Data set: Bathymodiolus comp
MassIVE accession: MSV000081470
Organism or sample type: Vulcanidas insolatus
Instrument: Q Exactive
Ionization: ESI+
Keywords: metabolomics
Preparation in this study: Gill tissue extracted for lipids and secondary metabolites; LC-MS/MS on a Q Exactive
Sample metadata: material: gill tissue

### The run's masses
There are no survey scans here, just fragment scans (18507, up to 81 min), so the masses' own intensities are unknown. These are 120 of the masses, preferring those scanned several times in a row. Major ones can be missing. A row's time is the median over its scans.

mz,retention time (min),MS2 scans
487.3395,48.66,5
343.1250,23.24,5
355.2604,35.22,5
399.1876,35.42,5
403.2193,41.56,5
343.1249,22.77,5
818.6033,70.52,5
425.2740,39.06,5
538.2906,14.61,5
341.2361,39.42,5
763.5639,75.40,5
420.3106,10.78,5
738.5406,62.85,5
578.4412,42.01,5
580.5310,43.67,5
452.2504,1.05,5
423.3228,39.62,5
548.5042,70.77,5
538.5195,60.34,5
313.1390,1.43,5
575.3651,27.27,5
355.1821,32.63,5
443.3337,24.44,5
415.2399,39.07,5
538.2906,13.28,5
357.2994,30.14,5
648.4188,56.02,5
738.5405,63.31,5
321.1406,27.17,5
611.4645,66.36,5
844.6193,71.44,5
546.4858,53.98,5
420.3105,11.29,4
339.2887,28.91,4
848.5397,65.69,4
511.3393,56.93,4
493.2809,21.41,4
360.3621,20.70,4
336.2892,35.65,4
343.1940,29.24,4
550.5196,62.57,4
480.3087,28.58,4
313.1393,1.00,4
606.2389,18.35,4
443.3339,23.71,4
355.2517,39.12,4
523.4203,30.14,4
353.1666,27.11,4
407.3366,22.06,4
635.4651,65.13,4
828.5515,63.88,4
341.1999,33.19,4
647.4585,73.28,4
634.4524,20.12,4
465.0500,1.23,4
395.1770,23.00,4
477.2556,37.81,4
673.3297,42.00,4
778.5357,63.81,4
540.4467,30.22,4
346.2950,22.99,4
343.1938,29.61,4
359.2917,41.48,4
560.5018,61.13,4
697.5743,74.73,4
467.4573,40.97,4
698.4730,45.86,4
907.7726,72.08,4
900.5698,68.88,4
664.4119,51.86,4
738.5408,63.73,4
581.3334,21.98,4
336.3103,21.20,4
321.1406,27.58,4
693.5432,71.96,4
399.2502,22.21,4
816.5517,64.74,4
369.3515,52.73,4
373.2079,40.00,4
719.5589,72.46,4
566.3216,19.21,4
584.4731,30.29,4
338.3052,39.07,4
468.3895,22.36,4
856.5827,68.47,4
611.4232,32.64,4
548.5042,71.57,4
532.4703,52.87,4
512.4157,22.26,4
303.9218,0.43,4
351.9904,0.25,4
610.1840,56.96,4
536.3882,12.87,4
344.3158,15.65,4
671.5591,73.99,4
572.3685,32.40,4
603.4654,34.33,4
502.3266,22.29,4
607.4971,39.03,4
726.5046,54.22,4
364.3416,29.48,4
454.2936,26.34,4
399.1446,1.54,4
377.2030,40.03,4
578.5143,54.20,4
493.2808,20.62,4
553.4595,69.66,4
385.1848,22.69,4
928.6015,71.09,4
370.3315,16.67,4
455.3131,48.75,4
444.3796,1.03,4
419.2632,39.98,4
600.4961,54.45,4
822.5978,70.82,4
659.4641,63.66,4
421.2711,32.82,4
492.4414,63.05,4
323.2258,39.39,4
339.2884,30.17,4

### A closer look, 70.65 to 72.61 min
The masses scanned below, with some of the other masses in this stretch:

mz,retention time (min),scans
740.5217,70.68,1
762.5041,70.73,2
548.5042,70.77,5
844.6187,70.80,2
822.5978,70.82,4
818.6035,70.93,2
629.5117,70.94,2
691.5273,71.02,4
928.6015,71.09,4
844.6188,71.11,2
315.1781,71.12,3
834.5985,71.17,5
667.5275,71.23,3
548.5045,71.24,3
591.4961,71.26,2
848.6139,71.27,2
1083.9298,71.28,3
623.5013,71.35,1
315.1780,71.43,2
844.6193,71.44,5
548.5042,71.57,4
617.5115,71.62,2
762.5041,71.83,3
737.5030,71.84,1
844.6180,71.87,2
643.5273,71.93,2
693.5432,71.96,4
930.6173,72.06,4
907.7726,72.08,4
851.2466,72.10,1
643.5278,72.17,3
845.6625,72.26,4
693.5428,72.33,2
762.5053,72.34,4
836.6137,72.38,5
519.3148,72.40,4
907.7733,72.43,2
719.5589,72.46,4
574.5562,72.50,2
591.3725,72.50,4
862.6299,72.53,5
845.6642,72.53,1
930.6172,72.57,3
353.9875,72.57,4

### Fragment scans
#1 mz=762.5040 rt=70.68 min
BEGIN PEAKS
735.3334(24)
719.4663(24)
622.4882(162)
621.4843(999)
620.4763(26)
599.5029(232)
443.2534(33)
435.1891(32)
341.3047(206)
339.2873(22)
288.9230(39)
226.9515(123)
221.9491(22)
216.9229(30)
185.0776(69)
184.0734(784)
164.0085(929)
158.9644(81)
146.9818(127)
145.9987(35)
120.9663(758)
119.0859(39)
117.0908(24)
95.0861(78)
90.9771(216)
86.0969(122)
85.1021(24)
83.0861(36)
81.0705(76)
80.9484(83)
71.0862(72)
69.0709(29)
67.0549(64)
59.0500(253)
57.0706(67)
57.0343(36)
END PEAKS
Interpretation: The ion is C41H74NNaO8P+.

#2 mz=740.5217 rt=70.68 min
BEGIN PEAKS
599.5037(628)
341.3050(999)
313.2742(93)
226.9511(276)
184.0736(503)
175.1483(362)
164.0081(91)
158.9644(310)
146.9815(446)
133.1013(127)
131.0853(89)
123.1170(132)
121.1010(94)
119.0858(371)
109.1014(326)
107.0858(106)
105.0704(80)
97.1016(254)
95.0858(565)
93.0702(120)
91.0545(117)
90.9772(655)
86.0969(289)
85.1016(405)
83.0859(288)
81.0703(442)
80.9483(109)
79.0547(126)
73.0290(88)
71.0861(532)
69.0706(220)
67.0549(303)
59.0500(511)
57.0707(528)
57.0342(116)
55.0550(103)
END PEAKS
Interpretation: Ion formula probably C41H75NO8P+. (p = 0.81). Class: Glycerophospholipids.
Assigned peaks:
55.0550 C4H7+
57.0342 C3H5O+
57.0707 C4H9+
59.0500 C3H7O+
67.0549 C5H7+
69.0706 C5H9+
71.0861 C5H11+
73.0290 C3H5O2+
79.0547 C6H7+
81.0703 C6H9+
83.0859 C6H11+
85.1016 C6H13+
86.0969 C5H12N+
91.0545 C7H7+
93.0702 C7H9+
95.0858 C7H11+
97.1016 C7H13+
105.0704 C8H9+
107.0858 C8H11+
109.1014 C8H13+
119.0858 C9H11+
121.1010 C9H13+
123.1170 C9H15+
131.0853 C10H11+
133.1013 C10H13+
175.1483 C13H19+
184.0736 C5H15NO4P+
313.2742 C19H37O3+
341.3050 C21H41O3+
599.5037 C39H67O4+

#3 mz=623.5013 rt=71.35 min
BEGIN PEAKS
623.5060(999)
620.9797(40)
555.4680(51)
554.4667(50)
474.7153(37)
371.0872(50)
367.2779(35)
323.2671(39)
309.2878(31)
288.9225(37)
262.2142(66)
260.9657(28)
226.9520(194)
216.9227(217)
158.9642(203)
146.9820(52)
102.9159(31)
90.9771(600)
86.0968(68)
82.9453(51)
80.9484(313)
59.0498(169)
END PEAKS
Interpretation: Likely inorganic or metal-containing ion. (p = 0.65)

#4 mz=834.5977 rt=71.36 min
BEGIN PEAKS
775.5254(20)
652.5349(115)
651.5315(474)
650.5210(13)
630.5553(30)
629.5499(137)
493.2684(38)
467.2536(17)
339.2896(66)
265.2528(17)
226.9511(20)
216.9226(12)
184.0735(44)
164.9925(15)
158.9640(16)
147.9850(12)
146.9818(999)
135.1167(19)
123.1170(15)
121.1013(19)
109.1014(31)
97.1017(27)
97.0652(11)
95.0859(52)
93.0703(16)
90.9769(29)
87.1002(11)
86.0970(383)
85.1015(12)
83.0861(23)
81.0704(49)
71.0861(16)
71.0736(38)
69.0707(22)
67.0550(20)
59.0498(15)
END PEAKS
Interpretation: Ion C46H86NNaO8P+, likely [M+Na]+ of C46H86NO8P; structure open. (p = 0.81). Class: Glycerophospholipids.
Assigned peaks:
81.0704 C6H9+
86.0970 C5H12N+
95.0859 C7H11+
146.9818 C2H5NaO4P+
339.2896 C21H39O3+
629.5499 C39H74NaO4+

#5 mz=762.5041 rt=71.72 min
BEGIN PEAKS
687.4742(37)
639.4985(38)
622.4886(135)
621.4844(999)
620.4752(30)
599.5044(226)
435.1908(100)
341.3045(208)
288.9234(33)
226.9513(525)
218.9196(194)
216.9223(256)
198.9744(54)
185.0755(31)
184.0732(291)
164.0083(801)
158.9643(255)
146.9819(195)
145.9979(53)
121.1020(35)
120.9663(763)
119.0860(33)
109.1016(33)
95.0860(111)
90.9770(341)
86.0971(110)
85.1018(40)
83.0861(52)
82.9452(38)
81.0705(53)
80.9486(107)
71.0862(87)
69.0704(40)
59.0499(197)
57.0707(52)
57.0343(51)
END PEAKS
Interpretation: Ion formula probably C41H74NNaO8P+.

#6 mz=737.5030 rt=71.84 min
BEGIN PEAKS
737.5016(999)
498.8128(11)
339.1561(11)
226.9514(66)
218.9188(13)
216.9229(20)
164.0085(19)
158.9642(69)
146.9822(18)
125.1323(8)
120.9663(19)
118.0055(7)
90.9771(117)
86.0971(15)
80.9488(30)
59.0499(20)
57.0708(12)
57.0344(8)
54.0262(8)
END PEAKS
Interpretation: By mass alone: 125.1323 C9H17+, 86.0971 C5H12N+, 59.0499 C3H7O+. Formula: undetermined. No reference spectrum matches.

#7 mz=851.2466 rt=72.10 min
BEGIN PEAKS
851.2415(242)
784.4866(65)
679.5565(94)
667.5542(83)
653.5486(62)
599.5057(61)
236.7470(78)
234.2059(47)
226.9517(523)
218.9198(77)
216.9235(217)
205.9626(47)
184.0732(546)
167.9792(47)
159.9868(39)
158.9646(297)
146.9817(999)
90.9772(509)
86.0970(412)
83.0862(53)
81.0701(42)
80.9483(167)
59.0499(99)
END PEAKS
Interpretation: By mass alone: 86.0970 C5H12N+, 83.0862 C6H11+. Formula: undetermined. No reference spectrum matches.

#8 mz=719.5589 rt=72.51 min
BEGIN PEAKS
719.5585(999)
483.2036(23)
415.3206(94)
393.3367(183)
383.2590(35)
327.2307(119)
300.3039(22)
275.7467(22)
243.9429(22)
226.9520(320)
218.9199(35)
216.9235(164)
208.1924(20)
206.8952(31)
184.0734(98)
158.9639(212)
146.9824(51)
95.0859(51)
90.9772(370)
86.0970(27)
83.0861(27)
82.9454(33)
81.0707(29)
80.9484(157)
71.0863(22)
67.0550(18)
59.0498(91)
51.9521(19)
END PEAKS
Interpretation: Ion formula probably C45H76NaO5+.

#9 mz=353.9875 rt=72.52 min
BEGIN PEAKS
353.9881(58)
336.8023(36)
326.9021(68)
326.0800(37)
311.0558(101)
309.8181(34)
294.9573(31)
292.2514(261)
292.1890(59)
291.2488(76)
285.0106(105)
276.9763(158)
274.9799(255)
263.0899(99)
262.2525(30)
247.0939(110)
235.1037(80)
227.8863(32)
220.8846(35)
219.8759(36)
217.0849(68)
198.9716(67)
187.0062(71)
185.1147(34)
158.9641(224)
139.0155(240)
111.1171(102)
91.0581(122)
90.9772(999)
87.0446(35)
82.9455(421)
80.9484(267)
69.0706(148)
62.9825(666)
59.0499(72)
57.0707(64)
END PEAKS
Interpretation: Likely inorganic or metal-containing ion. (p = 0.80)

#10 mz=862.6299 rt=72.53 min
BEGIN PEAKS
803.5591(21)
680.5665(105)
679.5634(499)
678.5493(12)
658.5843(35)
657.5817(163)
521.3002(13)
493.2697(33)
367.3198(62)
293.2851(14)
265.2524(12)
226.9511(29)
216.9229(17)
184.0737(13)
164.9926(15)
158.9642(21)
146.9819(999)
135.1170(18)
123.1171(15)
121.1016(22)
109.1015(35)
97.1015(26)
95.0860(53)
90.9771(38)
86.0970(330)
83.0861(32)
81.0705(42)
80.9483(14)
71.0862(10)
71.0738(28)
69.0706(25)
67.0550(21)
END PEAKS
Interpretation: Ion formula probably C48H90NNaO8P+. (p = 0.64).
Assigned peaks:
81.0705 C6H9+
86.0970 C5H12N+
95.0860 C7H11+
146.9819 C2H5NaO4P+
367.3198 C21H44NaO3+
679.5634 C43H76NaO4+

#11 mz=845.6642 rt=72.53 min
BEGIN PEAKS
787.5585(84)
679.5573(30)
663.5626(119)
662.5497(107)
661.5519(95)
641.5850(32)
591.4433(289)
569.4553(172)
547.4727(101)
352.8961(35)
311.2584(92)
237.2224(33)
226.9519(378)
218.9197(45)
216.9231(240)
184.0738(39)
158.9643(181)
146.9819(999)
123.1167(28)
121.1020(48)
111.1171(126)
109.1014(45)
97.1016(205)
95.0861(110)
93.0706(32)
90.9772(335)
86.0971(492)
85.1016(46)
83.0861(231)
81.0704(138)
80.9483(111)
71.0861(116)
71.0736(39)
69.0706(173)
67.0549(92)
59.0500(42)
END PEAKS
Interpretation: By mass alone: 111.1171 C8H15+, 97.1016 C7H13+, 95.0861 C7H11+, 86.0971 C5H12N+, 83.0861 C6H11+, 81.0704 C6H9+, 71.0861 C5H11+, 69.0706 C5H9+, 67.0549 C5H7+. Formula: undetermined. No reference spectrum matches.

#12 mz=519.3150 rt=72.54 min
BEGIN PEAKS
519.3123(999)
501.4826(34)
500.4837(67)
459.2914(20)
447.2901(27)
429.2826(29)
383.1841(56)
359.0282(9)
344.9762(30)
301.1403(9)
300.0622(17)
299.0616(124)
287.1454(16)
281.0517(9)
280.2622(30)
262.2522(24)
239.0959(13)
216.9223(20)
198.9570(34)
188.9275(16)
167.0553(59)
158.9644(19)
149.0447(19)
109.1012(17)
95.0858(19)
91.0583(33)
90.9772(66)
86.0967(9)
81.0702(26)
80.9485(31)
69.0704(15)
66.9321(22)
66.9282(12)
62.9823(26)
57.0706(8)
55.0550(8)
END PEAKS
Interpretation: By mass alone: 109.1012 C8H13+, 95.0858 C7H11+, 86.0967 C5H12N+, 81.0702 C6H9+, 69.0704 C5H9+. Formula: undetermined. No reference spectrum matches.

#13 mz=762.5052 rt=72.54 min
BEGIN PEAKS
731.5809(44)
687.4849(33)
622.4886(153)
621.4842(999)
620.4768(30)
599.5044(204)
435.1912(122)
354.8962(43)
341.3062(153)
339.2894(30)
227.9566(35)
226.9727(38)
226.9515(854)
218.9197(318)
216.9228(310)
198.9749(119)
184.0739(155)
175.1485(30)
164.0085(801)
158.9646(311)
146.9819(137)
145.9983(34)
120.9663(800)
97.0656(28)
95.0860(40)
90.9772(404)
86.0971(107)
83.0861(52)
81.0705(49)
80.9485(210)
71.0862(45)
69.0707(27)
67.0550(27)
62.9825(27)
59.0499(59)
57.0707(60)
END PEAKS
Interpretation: Ion formula probably C41H74NNaO8P+. Some main peaks are unassigned, so the spectrum may be mixed.

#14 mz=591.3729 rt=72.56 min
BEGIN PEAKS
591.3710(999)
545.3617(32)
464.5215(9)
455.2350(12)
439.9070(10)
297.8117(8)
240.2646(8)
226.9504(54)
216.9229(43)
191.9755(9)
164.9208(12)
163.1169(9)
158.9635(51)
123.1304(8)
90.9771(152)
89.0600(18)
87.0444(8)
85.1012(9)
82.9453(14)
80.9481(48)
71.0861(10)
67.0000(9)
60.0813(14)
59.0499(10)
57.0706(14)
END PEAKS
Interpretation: By mass alone: 89.0600 C4H9O2+, 87.0444 C4H7O2+, 85.1012 C6H13+, 71.0861 C5H11+, 60.0813 C3H10N+, 59.0499 C3H7O+, 57.0706 C4H9+. Formula: undetermined. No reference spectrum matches.

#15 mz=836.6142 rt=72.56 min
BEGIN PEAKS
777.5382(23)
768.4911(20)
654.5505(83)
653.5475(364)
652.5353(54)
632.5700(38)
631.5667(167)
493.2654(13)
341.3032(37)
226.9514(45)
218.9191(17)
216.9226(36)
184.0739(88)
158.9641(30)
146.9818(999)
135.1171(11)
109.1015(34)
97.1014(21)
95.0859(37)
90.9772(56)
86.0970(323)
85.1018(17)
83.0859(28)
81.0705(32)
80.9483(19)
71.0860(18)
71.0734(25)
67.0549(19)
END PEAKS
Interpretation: Ion C46H88NNaO8P+, likely [M+Na]+ of C46H88NO8P; structure open. (p = 0.88). Class: Glycerophospholipids.
Assigned peaks:
86.0970 C5H12N+
146.9818 C2H5NaO4P+

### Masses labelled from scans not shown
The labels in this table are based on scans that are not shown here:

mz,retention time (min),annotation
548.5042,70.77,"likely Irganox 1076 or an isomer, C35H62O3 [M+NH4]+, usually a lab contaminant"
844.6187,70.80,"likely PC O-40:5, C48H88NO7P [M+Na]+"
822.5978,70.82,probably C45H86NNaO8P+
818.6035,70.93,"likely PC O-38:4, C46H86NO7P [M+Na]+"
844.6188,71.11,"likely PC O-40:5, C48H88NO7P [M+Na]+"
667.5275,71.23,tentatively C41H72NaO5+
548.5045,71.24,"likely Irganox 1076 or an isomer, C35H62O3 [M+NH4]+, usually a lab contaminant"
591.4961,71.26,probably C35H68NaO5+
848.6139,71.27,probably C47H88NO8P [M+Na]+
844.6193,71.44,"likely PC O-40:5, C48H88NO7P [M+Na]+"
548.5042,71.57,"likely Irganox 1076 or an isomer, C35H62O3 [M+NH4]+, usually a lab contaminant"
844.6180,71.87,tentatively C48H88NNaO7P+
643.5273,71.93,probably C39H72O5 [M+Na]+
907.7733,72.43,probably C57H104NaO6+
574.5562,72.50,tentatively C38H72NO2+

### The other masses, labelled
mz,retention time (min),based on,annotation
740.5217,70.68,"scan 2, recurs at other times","tentatively C41H75NO8P+ (perhaps background, or a peak's tail)"
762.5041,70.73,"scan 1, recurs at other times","probably C41H74NNaO8P+ (perhaps background, or a peak's tail)"
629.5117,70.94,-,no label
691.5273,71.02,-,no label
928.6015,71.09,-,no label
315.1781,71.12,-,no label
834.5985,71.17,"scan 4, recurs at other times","probably C46H86NO8P [M+Na]+ (perhaps background, or a peak's tail)"
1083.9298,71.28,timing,"probably [2M+Na]+ of the molecule that gives 548.5045 (likely Irganox 1076 or an isomer), usually a lab contaminant"
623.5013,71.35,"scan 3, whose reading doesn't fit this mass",no label
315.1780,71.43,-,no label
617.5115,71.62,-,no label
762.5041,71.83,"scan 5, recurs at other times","tentatively C41H74NNaO8P+ (perhaps background, or a peak's tail)"
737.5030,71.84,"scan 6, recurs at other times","no label (perhaps background, or a peak's tail)"
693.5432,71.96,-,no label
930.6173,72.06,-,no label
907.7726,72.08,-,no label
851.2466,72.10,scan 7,no label
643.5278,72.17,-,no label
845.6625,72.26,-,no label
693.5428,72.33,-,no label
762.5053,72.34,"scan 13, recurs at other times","tentatively C41H74NNaO8P+ (the spectrum may be mixed) (perhaps background, or a peak's tail)"
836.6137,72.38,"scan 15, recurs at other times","probably C46H88NO8P [M+Na]+ (perhaps background, or a peak's tail)"
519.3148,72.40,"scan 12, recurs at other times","no label (perhaps background, or a peak's tail)"
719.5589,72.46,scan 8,tentatively C45H76NaO5+
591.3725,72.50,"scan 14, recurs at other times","no label (perhaps background, or a peak's tail)"
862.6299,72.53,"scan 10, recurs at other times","tentatively C48H90NNaO8P+ (perhaps background, or a peak's tail)"
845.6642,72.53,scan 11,no label
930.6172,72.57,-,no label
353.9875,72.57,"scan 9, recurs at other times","probably an inorganic or metal-containing ion (perhaps background, or a peak's tail)"

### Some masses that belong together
- At 71.24 min, 2 masses probably come from one molecule, likely Irganox 1076 or an isomer (C35H62O3), usually a lab contaminant: 548.5045 [M+NH4]+ and 1083.9298 [2M+Na]+.